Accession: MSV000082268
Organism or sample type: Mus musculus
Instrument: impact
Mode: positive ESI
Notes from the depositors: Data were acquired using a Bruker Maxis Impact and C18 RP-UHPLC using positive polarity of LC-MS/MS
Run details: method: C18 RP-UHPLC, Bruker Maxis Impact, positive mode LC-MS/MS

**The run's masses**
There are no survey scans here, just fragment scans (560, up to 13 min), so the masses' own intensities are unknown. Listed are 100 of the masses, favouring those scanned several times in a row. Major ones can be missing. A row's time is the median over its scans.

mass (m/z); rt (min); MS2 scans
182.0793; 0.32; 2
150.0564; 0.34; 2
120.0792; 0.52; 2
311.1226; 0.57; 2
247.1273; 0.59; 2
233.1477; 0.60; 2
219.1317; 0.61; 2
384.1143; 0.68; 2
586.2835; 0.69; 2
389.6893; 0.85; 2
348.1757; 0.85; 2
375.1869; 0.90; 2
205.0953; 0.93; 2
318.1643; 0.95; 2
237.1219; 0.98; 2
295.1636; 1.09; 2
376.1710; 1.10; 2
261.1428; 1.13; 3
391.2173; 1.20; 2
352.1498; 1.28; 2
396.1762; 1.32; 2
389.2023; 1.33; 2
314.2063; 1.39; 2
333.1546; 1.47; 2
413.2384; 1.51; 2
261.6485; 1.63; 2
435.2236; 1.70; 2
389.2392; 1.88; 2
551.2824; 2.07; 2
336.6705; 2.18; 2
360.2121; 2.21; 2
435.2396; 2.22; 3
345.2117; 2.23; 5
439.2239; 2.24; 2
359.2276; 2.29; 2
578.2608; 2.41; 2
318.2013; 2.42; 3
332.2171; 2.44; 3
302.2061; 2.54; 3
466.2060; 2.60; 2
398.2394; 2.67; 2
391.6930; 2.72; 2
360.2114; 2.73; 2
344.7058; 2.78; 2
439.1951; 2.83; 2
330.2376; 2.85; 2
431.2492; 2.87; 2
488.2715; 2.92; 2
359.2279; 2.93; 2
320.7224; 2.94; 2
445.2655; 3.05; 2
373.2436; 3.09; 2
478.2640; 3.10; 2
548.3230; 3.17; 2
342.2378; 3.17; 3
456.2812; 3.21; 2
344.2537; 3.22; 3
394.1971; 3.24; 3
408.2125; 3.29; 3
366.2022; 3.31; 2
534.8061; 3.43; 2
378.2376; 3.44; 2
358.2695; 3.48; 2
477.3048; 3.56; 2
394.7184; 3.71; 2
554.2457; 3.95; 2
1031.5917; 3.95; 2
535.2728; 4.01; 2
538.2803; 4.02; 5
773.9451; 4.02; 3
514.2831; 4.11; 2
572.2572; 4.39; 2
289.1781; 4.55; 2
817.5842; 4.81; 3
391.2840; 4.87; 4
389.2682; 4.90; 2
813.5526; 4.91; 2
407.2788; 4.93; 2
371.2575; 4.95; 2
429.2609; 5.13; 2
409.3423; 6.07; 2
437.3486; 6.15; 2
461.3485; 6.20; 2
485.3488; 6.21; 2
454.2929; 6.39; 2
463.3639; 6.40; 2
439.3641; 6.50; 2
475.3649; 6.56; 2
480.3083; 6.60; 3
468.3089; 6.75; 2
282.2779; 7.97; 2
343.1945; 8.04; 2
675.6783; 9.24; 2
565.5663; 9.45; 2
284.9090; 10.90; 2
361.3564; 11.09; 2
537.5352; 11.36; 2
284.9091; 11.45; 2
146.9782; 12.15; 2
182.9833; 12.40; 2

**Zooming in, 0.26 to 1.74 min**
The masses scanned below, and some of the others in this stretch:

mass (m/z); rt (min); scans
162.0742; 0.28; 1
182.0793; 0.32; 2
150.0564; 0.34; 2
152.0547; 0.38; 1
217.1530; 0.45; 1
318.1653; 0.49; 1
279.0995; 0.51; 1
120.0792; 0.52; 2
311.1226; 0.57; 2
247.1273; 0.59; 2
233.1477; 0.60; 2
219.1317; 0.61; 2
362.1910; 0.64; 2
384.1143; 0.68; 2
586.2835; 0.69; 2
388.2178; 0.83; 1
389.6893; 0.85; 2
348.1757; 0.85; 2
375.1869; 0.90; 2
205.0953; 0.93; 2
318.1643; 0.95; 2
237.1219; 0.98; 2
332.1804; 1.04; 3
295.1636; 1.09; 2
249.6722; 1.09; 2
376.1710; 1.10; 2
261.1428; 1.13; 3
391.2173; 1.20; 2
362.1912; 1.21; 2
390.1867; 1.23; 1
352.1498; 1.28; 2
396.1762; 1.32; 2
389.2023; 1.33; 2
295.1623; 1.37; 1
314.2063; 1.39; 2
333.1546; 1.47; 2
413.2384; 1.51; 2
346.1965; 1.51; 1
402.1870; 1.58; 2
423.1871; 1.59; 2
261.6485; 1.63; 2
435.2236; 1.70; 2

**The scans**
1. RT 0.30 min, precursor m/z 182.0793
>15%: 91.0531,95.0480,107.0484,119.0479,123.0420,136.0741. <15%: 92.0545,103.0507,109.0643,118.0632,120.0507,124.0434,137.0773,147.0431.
Tyrosine, C9H11NO3, [M+H]+, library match (level 2). SMILES NC(Cc1ccc(O)cc1)C(=O)O.
Annotated peaks:
- 147.0431 = C9H7O2+ (loss of H2O + NH3)
- 136.0741 = C8H10NO+ tyrosine immonium
- 123.0420 = C7H7O2+ (loss of C2H5NO)
- 119.0479 = C8H7O+ (loss of CH5NO2)
- 118.0632 = C8H8N+ (loss of CH2O2 + H2O)
- 95.0480 = C6H7O+ from *c1ccc(O)cc1
- 91.0531 = C7H7+ benzyl/tropylium

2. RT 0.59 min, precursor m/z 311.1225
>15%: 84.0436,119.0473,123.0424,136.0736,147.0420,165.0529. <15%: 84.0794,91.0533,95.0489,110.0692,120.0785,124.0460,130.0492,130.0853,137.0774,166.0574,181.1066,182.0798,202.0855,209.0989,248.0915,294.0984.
C14H18N2O6, seen as [M+H]+. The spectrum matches Glutamyltyrosine, NC(CCC(=O)NC(Cc1ccc(O)cc1)C(=O)O)C(=O)O (MSI level 2).
Annotated peaks:
- 202.0855 = C12H12NO2+ (loss of C2H7NO4)
- 182.0798 = C9H12NO3+ from *NC(Cc1ccc(O)cc1)C(=O)O
- 165.0529 = C9H9O3+ from *C(Cc1ccc(O)cc1)C(=O)O
- 147.0420 = C9H7O2+ (loss of C5H12N2O4)
- 136.0736 = C8H10NO+ tyrosine immonium
- 130.0492 = C5H8NO3+ from *C(=O)CCC(N)C(=O)O
- 123.0424 = C7H7O2+ (loss of C7H12N2O4)
- 119.0473 = C8H7O+ (loss of C6H12N2O5)
- 95.0489 = C6H7O+ from *c1ccc(O)cc1
- 91.0533 = C7H7+ benzyl/tropylium
- 84.0436 = C4H6NO+

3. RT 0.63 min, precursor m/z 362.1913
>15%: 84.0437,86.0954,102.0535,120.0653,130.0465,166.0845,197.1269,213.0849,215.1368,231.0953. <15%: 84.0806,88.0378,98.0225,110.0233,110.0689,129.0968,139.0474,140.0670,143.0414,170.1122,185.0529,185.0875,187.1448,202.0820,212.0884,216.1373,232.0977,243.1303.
C15H28N3O7+; most likely C15H27N3O7 as [M+H]+. No structure assigned.
Annotated peaks:
- 243.1303 = C11H19N2O4+ (loss of C4H9NO3)
- 231.0953 = C9H15N2O5+ (loss of C6H13NO2)
- 215.1368 = C10H19N2O3+ (loss of C5H9NO4)
- 213.0849 = C9H13N2O4+ (loss of C6H15NO3)
- 212.0884 = C10H14NO4+ (loss of C5H14N2O3)
- 197.1269 = C10H17N2O2+ (loss of C5H11NO5)
- 187.1448 = C14H19+
- 185.0529 = C7H9N2O4+ (loss of C8H19NO3)
- 166.0845 = C9H12NO2+ (loss of C6H16N2O5)
- 110.0689 = C5H8N3+
- 110.0233 = C5H4NO2+
- 102.0535 = C4H8NO2+
- 98.0225 = C4H4NO2+
- 88.0378 = C3H6NO2+
- 86.0954 = C5H12N+
- 84.0806 = C5H10N+
- 84.0437 = C4H6NO+

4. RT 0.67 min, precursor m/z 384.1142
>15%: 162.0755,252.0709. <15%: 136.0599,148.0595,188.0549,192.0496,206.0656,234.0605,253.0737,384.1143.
Level 2: S-N6-succinyladenosine | C14H17N5O8 | [M+H]+ | O=C(O)CC(Nc1ncnc2c1ncn2C1OC(CO)C(O)C1O)C(=O)O Stereochemistry is not determined.
Annotated peaks:
- 384.1143 = C14H18N5O8+ (precursor)
- 252.0709 = C9H10N5O4+ from *n1cnc2c(NC(CC(=O)O)C(=O)O)ncnc21
- 234.0605 = C9H8N5O3+ (loss of C5H10O5)
- 206.0656 = C8H8N5O2+ (loss of C6H10O6)
- 188.0549 = C8H6N5O+ (loss of C6H12O7)

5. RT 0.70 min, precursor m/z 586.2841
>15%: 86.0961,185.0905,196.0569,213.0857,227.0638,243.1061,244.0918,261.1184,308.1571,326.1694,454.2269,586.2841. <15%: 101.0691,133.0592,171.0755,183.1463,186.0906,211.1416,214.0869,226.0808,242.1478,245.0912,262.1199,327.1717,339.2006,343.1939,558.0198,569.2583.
C24H40N7O10+; most likely C24H39N7O10 as [M+H]+. No structure assigned. Likely class: Polypeptides.
Ranked candidates for C24H39N7O10 [M+H]+:
- 12% CC(C)CC(NC(=O)C1CCCN1C(=O)C(N)CC(=O)O)C(=O)NC(CCC(N)=O)C(=O)NC(CC(N)=O)C(=O)O (in silico)
- 88% something else
Annotated peaks:
- 454.2269 = C20H32N5O7+ (loss of C4H8N2O3)
- 245.0912 = C13H13N2O3+
- 242.1478 = C11H20N3O3+
- 211.1416 = C11H19N2O2+
- 186.0906 = C12H12NO+
- 185.0905 = C8H13N2O3+
- 183.1463 = C10H19N2O+
- 171.0755 = C7H11N2O3+
- 133.0592 = C4H9N2O3+
- 101.0691 = C4H9N2O+
- 86.0961 = C5H12N+

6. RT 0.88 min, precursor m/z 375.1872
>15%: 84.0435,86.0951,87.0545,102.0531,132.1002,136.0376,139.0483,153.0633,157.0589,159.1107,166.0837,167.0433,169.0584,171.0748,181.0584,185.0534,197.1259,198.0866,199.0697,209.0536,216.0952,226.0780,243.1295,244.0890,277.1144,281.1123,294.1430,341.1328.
C15H27N4O7+; most likely C15H26N4O7 as [M+H]+. No structure assigned.
Ranked candidates for C15H26N4O7 [M+H]+:
- 13% Asn-Glu-Leu, CC(C)CC(NC(=O)C(CCC(=O)O)NC(=O)C(N)CC(N)=O)C(=O)O
- 9% Asn-Glu-Ile, CCC(C)C(NC(=O)C(CCC(=O)O)NC(=O)C(N)CC(N)=O)C(=O)O
- 78% something else
Annotated peaks:
- 294.1430 = C14H20N3O4+
- 281.1123 = C13H17N2O5+
- 277.1144 = C14H17N2O4+
- 244.0890 = C9H14N3O5+ (loss of C6H13NO2)
- 243.1295 = C11H19N2O4+ (loss of C4H8N2O3)
- 226.0780 = C9H12N3O4+ (loss of C6H15NO3)
- 216.0952 = C8H14N3O4+ (loss of C7H13NO3)
- 199.0697 = C8H11N2O4+ (loss of C7H16N2O3)
- 197.1259 = C10H17N2O2+ (loss of C5H10N2O5)
- 185.0534 = C7H9N2O4+ (loss of C8H18N2O3)
- 181.0584 = C8H9N2O3+ (loss of C7H18N2O4)
- 171.0748 = C7H11N2O3+
- 169.0584 = C7H9N2O3+
- 167.0433 = C7H7N2O3+
- 166.0837 = C9H12NO2+
- 159.1107 = C7H15N2O2+
- 157.0589 = C6H9N2O3+
- 153.0633 = C7H9N2O2+
- 139.0483 = C6H7N2O2+
- 136.0376 = C7H6NO2+
- 132.1002 = C6H14NO2+
- 102.0531 = C4H8NO2+
- 87.0545 = C3H7N2O+
- 86.0951 = C5H12N+
- 84.0435 = C4H6NO+

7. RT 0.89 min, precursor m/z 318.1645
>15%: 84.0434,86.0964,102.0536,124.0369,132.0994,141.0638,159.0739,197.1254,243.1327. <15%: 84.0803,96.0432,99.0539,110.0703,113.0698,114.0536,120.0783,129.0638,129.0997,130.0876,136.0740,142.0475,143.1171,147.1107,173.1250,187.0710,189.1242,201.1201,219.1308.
C13H24N3O6+; most likely C13H23N3O6 as [M+H]+. No structure assigned.
Ranked candidates for C13H23N3O6 [M+H]+:
- 12% Gly-Glu-Leu, CC(C)CC(NC(=O)C(CCC(=O)O)NC(=O)CN)C(=O)O
- 8% Gly-Glu-Ile, CCC(C)C(NC(=O)C(CCC(=O)O)NC(=O)CN)C(=O)O
- 80% something else
Annotated peaks:
- 243.1327 = C11H19N2O4+ (loss of C2H5NO2)
- 219.1308 = C9H19N2O4+ (loss of C4H5NO2)
- 201.1201 = C9H17N2O3+ (loss of C4H7NO3)
- 197.1254 = C10H17N2O2+ (loss of C3H7NO4)
- 187.0710 = C10H9N3O+•
- 159.0739 = C6H11N2O3+ (loss of C7H13NO3)
- 147.1107 = C6H15N2O2+ (loss of C7H9NO4)
- 143.1171 = C7H15N2O+ (loss of C6H9NO5)
- 142.0475 = C6H8NO3+ (loss of C7H16N2O3)
- 141.0638 = C6H9N2O2+ (loss of C7H15NO4)
- 136.0740 = C8H10NO+ (loss of C5H14N2O5)
- 132.0994 = C6H14NO2+ (loss of C7H10N2O4)
- 129.0997 = C6H13N2O+ (loss of C7H11NO5)
- 129.0638 = C5H9N2O2+ (loss of C8H15NO4)
- 124.0369 = C6H6NO2+ (loss of C7H18N2O4)
- 114.0536 = C5H8NO2+
- 113.0698 = C5H9N2O+
- 110.0703 = C5H8N3+
- 102.0536 = C4H8NO2+
- 99.0539 = C4H7N2O+
- 96.0432 = C5H6NO+
- 86.0964 = C5H12N+
- 84.0803 = C5H10N+
- 84.0434 = C4H6NO+

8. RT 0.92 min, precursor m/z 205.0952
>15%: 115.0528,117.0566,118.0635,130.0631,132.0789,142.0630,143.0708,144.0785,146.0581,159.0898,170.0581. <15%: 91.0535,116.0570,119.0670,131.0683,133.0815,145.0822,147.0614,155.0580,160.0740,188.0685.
[M+H]+ of Tryptophan (C11H12N2O2); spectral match. C(c1c[nH]c2ccccc12)C(N)C(=O)O.
Annotated peaks:
- 188.0685 = C11H10NO2+ (loss of NH3)
- 170.0581 = C11H8NO+ (loss of H2O + NH3)
- 159.0898 = C10H11N2+ tryptophan immonium
- 146.0581 = C9H8NO+ (loss of C2H5NO)
- 144.0785 = C10H10N+ (loss of CH3NO2)
- 143.0708 = C10H9N+•
- 142.0630 = C10H8N+ (loss of CH5NO2)
- 132.0789 = C9H10N+ from *Cc1c[nH]c2ccccc12
- 130.0631 = C9H8N+ indolylmethyl (quinolinium)
- 118.0635 = C8H8N+ from *c1c[nH]c2ccccc12
- 117.0566 = C8H7N+•
- 115.0528 = C9H7+ (loss of C2H6N2O2)
- 91.0535 = C7H7+ (loss of C4H6N2O2)

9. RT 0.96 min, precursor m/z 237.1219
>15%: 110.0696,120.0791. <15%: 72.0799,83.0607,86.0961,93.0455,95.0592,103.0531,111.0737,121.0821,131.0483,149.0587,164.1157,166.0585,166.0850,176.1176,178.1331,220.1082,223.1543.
C12H17N2O3+; most likely C12H16N2O3 as [M+H]+. No structure assigned. Likely class: Carboxylic acids and derivatives.
Annotated peaks:
- 166.0850 = C9H12NO2+ (loss of C3H5NO)
- 103.0531 = C8H7+ (loss of C4H10N2O3)
- 95.0592 = C5H7N2+ (loss of C7H10O3)

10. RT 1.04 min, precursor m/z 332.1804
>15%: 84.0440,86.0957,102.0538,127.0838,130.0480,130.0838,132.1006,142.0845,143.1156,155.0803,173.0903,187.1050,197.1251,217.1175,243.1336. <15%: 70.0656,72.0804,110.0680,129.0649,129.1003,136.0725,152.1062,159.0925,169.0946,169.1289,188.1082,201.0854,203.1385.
C14H26N3O6+; most likely C14H25N3O6 as [M+H]+. No structure assigned.
Ranked candidates for C14H25N3O6 [M+H]+:
- 8% Glu-Ala-Ile, CCC(C)C(NC(=O)C(C)NC(=O)C(N)CCC(=O)O)C(=O)O
- 3% Glu-Ala-Leu, CC(C)CC(NC(=O)C(C)NC(=O)C(N)CCC(=O)O)C(=O)O
- 89% something else
Annotated peaks:
- 243.1336 = C14H17N3O+•
- 217.1175 = C9H17N2O4+ (loss of C5H9NO2)
- 201.0854 = C8H13N2O4+ (loss of C6H13NO2)
- 197.1251 = C10H17N2O2+ (loss of C4H9NO4)
- 187.1050 = C8H15N2O3+ (loss of C6H11NO3)
- 173.0903 = C7H13N2O3+ (loss of C7H13NO3)
- 169.0946 = C8H13N2O2+ (loss of C6H13NO4)
- 155.0803 = C7H11N2O2+ (loss of C7H15NO4)
- 152.1062 = C9H14NO+ (loss of C5H12N2O5)
- 143.1156 = C7H15N2O+ (loss of C7H11NO5)
- 142.0845 = C7H12NO2+ (loss of C7H14N2O4)
- 132.1006 = C6H14NO2+
- 130.0838 = C6H12NO2+
- 130.0480 = C5H8NO3+
- 129.1003 = C6H13N2O+
- 129.0649 = C5H9N2O2+
- 102.0538 = C4H8NO2+
- 86.0957 = C5H12N+
- 84.0440 = C4H6NO+
- 72.0804 = C4H10N+
- 70.0656 = C4H8N+

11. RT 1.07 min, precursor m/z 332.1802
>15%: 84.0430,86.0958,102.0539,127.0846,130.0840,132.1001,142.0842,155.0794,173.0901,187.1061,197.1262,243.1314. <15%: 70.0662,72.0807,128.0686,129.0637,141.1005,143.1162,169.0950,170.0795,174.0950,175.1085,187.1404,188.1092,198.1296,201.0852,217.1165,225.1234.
C14H26N3O6+; most likely C14H25N3O6 as [M+H]+. No structure assigned.
Ranked candidates for C14H25N3O6 [M+H]+:
- 8% Glu-Ala-Ile, CCC(C)C(NC(=O)C(C)NC(=O)C(N)CCC(=O)O)C(=O)O
- 3% Glu-Ala-Leu, CC(C)CC(NC(=O)C(C)NC(=O)C(N)CCC(=O)O)C(=O)O
- 89% something else
Annotated peaks:
- 243.1314 = C11H19N2O4+ (loss of C3H7NO2)
- 217.1165 = C9H17N2O4+ (loss of C5H9NO2)
- 201.0852 = C8H13N2O4+ (loss of C6H13NO2)
- 197.1262 = C10H17N2O2+ (loss of C4H9NO4)
- 187.1061 = C8H15N2O3+ (loss of C6H11NO3)
- 173.0901 = C7H13N2O3+ (loss of C7H13NO3)
- 170.0795 = C8H12NO3+ (loss of C6H14N2O3)
- 169.0950 = C8H13N2O2+ (loss of C6H13NO4)
- 155.0794 = C7H11N2O2+ (loss of C7H15NO4)
- 143.1162 = C7H15N2O+ (loss of C7H11NO5)
- 142.0842 = C7H12NO2+ (loss of C7H14N2O4)
- 141.1005 = C7H13N2O+ (loss of C7H13NO5)
- 132.1001 = C6H14NO2+
- 130.0840 = C6H12NO2+
- 129.0637 = C5H9N2O2+
- 128.0686 = C6H10NO2+
- 127.0846 = C6H11N2O+
- 102.0539 = C4H8NO2+
- 86.0958 = C5H12N+
- 84.0430 = C4H6NO+
- 72.0807 = C4H10N+

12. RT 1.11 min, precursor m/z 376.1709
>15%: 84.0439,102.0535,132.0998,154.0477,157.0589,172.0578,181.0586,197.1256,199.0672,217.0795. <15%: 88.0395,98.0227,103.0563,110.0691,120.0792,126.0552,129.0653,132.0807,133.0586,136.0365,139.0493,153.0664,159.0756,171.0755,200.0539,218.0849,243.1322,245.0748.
C15H26N3O8+; most likely C15H25N3O8 as [M+H]+. No structure assigned. Likely class: Polypeptides.
Ranked candidates for C15H25N3O8 [M+H]+:
- 10% Asp-Glu-Leu, CC(C)CC(NC(=O)C(CCC(=O)O)NC(=O)C(N)CC(=O)O)C(=O)O
- 7% Asp-Glu-Ile, CCC(C)C(NC(=O)C(CCC(=O)O)NC(=O)C(N)CC(=O)O)C(=O)O
- 4% Glu-Asp-Ile, CCC(C)C(NC(=O)C(CC(=O)O)NC(=O)C(N)CCC(=O)O)C(=O)O
- 79% something else
Annotated peaks:
- 245.0748 = C9H13N2O6+ (loss of C6H13NO2)
- 243.1322 = C11H19N2O4+ (loss of C4H7NO4)
- 217.0795 = C8H13N2O5+ (loss of C7H13NO3)
- 200.0539 = C8H10NO5+ (loss of C7H16N2O3)
- 197.1256 = C10H17N2O2+ (loss of C5H9NO6)
- 181.0586 = C8H9N2O3+ (loss of C7H17NO5)
- 172.0578 = C7H10NO4+
- 171.0755 = C7H11N2O3+
- 159.0756 = C6H11N2O3+
- 157.0589 = C6H9N2O3+
- 154.0477 = C7H8NO3+
- 139.0493 = C6H7N2O2+
- 133.0586 = C4H9N2O3+
- 132.0998 = C6H14NO2+
- 129.0653 = C5H9N2O2+
- 110.0691 = C5H8N3+
- 102.0535 = C4H8NO2+
- 98.0227 = C4H4NO2+
- 88.0395 = C3H6NO2+
- 84.0439 = C4H6NO+

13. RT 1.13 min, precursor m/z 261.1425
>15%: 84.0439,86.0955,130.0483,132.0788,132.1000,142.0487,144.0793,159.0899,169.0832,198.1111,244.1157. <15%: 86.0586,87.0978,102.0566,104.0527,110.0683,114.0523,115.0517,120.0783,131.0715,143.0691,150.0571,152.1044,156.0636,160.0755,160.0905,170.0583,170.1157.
Tentative: gamma-Glutamylleucine (C11H20N2O5, [M+H]+), CC(C)CC(NC(=O)CCC(N)C(=O)O)C(=O)O, or a close isomer.
Annotated peaks:
- 244.1157 = C11H18NO5+ (loss of NH3)
- 198.1111 = C10H16NO3+ (loss of CH5NO2)
- 170.1157 = C9H16NO2+ (loss of C2H5NO3)
- 169.0832 = C9H13O3+ (loss of C2H8N2O2)
- 152.1044 = C9H14NO+ (loss of C2H7NO4)
- 142.0487 = C6H8NO3+ (loss of C5H13NO2)
- 132.1000 = C6H14NO2+ (loss of C5H7NO3)
- 130.0483 = C5H8NO3+ (loss of C6H13NO2)
- 86.0955 = C5H12N+ (loss of C6H9NO5)
- 84.0439 = C4H6NO+ (loss of C7H15NO4)

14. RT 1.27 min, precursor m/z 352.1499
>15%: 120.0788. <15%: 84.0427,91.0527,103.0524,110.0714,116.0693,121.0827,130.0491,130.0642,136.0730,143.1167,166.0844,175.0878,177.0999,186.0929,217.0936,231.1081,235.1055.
C16H22N3O6+; most likely C16H21N3O6 as [M+H]+. No structure assigned.
Annotated peaks:
- 235.1055 = C12H15N2O3+ (loss of C4H7NO3)
- 217.0936 = C12H13N2O2+ (loss of C4H9NO4)
- 166.0844 = C9H12NO2+ (loss of C7H10N2O4)
- 143.1167 = C7H15N2O+
- 136.0730 = C8H10NO+
- 130.0642 = C9H8N+
- 130.0491 = C5H8NO3+
- 116.0693 = C5H10NO2+
- 103.0524 = C8H7+

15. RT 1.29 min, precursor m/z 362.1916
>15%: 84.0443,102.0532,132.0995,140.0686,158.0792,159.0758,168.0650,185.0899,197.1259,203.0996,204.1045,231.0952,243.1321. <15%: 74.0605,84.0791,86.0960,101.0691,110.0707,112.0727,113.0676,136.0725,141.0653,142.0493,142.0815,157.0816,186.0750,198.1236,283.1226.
C15H28N3O7+; most likely C15H27N3O7 as [M+H]+. No structure assigned.
Ranked candidates for C15H27N3O7 [M+H]+:
- 16% Thr-Glu-Leu, CC(C)CC(NC(=O)C(CCC(=O)O)NC(=O)C(N)C(C)O)C(=O)O
- 14% Thr-Glu-Ile, CCC(C)C(NC(=O)C(CCC(=O)O)NC(=O)C(N)C(C)O)C(=O)O
- 70% something else
Annotated peaks:
- 243.1321 = C11H19N2O4+ (loss of C4H9NO3)
- 231.0952 = C9H15N2O5+ (loss of C6H13NO2)
- 203.0996 = C8H15N2O4+ (loss of C7H13NO3)
- 197.1259 = C10H17N2O2+ (loss of C5H11NO5)
- 186.0750 = C8H12NO4+ (loss of C7H16N2O3)
- 185.0899 = C8H13N2O3+ (loss of C7H15NO4)
- 168.0650 = C8H10NO3+ (loss of C7H18N2O4)
- 159.0758 = C6H11N2O3+
- 158.0792 = C7H12NO3+
- 141.0653 = C6H9N2O2+
- 140.0686 = C7H10NO2+
- 132.0995 = C6H14NO2+
- 110.0707 = C5H8N3+
- 102.0532 = C4H8NO2+
- 101.0691 = C4H9N2O+
- 86.0960 = C5H12N+
- 84.0443 = C4H6NO+
- 74.0605 = C3H8NO+

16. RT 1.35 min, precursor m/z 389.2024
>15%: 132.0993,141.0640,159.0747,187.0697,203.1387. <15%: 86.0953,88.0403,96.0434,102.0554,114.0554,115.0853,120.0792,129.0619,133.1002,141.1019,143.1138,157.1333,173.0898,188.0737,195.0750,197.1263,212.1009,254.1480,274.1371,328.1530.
C16H29N4O7+; most likely C16H28N4O7 as [M+H]+. No structure assigned.
Annotated peaks:
- 274.1371 = C11H20N3O5+ (loss of C5H9NO2)
- 254.1480 = C12H20N3O3+ (loss of C4H9NO4)
- 212.1009 = C9H14N3O3+ (loss of C7H15NO4)
- 203.1387 = C12H17N3+•
- 197.1263 = C10H17N2O2+ (loss of C6H12N2O5)
- 195.0750 = C9H11N2O3+ (loss of C7H18N2O4)
- 187.0697 = C7H11N2O4+
- 173.0898 = C7H13N2O3+
- 159.0747 = C6H11N2O3+
- 141.1019 = C7H13N2O+
- 141.0640 = C6H9N2O2+
- 115.0853 = C5H11N2O+
- 96.0434 = C5H6NO+
- 86.0953 = C5H12N+

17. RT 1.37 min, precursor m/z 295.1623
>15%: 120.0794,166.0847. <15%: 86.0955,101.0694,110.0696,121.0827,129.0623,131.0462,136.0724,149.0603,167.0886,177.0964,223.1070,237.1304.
Composition C15H23N2O4+; not identified further. Likely class: Carboxylic acids and derivatives.
Annotated peaks:
- 223.1070 = C11H15N2O3+ (loss of C4H8O)
- 166.0847 = C9H12NO2+ (loss of C6H11NO2)
- 101.0694 = C4H9N2O+ (loss of C11H14O3)
- 86.0955 = C5H12N+

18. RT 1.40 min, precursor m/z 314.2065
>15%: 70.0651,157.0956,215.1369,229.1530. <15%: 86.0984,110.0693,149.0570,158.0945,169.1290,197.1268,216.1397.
C15H28N3O4+; most likely C15H27N3O4 as [M+H]+. No structure assigned.
Ranked candidates for C15H27N3O4 [M+H]+:
- 22% Val-Pro-Val, CC(C)C(N)C(=O)N1CCCC1C(=O)NC(C(=O)O)C(C)C
- 6% Pro-Val-Val, CC(C)C(NC(=O)C(NC(=O)C1CCCN1)C(C)C)C(=O)O
- 72% something else
Annotated peaks:
- 229.1530 = C11H21N2O3+ (loss of C4H7NO)
- 215.1369 = C10H19N2O3+ (loss of C5H9NO)
- 197.1268 = C10H17N2O2+ (loss of C5H11NO2)
- 158.0945 = C11H12N+
- 157.0956 = C7H13N2O2+ (loss of C8H15NO2)
- 110.0693 = C5H8N3+
- 70.0651 = C4H8N+

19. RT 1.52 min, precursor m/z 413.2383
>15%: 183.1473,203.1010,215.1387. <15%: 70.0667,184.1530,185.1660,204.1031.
C19H33N4O6+; most likely C19H32N4O6 as [M+H]+. No structure assigned.
Ranked candidates for C19H32N4O6 [M+H]+:
- 11% CCC(C)C(NC(=O)C1CCCN1)C(=O)N1CCCC1C(=O)NC(CO)C(=O)O (in silico)
- 4% CC(C)CC(NC(=O)C1CCCN1)C(=O)N1CCCC1C(=O)NC(CO)C(=O)O (in silico)
- 85% something else
Annotated peaks:
- 215.1387 = C13H17N3+•
- 203.1010 = C8H15N2O4+
- 183.1473 = C10H19N2O+

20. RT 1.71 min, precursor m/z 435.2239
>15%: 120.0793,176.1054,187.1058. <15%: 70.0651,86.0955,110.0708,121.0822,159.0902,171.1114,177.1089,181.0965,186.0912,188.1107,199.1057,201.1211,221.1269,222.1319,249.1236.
C21H31N4O6+; most likely C21H30N4O6 as [M+H]+. No structure assigned. Likely class: Polypeptides.
Ranked candidates for C21H30N4O6 [M+H]+:
- 21% CC(NC(=O)C1CCCN1C(=O)C(NC(=O)C(N)Cc1ccccc1)C(C)O)C(=O)O (in silico)
- 79% something else
Annotated peaks:
- 249.1236 = C18H17O+
- 221.1269 = C12H17N2O2+
- 199.1057 = C9H15N2O3+
- 187.1058 = C8H15N2O3+
- 181.0965 = C9H13N2O2+
- 176.1054 = C11H14NO+
- 171.1114 = C8H15N2O2+
- 159.0902 = C10H11N2+
- 86.0955 = C5H12N+
- 70.0651 = C4H8N+

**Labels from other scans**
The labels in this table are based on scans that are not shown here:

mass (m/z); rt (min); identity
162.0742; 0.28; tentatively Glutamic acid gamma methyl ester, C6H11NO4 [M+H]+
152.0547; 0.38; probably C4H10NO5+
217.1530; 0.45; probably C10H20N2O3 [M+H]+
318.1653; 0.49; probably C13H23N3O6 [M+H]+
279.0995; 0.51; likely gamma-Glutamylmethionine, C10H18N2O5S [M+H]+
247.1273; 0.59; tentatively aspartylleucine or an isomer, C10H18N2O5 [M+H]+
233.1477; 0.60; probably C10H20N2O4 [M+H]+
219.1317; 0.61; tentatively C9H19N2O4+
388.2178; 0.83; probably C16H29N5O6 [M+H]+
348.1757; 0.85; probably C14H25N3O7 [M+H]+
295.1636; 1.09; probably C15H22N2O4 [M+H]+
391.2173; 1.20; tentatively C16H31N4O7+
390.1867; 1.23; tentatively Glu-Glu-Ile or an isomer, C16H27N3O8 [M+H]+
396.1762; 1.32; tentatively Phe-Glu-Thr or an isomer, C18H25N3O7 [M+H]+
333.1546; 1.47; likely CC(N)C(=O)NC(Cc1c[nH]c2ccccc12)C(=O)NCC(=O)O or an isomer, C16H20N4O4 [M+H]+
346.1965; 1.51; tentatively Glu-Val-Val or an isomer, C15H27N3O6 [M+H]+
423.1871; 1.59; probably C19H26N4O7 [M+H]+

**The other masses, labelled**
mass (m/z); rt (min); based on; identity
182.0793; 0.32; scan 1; putatively Tyrosine, C9H11NO3 [M+H]+
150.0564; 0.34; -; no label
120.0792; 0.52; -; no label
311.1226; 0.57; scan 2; putatively Glutamyltyrosine, C14H18N2O6 [M+H]+
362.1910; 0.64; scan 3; probably C15H27N3O7 [M+H]+
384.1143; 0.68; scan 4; putatively S-N6-succinyladenosine, C14H17N5O8 [M+H]+
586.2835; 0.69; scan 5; probably C24H39N7O10 [M+H]+
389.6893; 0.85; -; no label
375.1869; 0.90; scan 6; probably C15H26N4O7 [M+H]+
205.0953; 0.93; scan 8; putatively Tryptophan, C11H12N2O2 [M+H]+
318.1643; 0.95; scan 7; probably C13H23N3O6 [M+H]+
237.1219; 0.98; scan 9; probably C12H16N2O3 [M+H]+
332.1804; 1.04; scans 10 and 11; probably C14H25N3O6 [M+H]+
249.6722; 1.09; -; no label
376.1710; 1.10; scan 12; probably C15H25N3O8 [M+H]+
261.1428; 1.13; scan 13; tentatively gamma-Glutamylleucine or an isomer, C11H20N2O5 [M+H]+
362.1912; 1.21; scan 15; probably C15H27N3O7 [M+H]+
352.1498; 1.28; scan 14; probably C16H21N3O6 [M+H]+
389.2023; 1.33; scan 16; probably C16H28N4O7 [M+H]+
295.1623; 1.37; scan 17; C15H23N2O4+
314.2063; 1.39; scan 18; probably C15H27N3O4 [M+H]+
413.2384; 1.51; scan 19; probably C19H32N4O6 [M+H]+
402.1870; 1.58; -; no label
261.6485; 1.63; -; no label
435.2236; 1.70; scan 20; probably C21H30N4O6 [M+H]+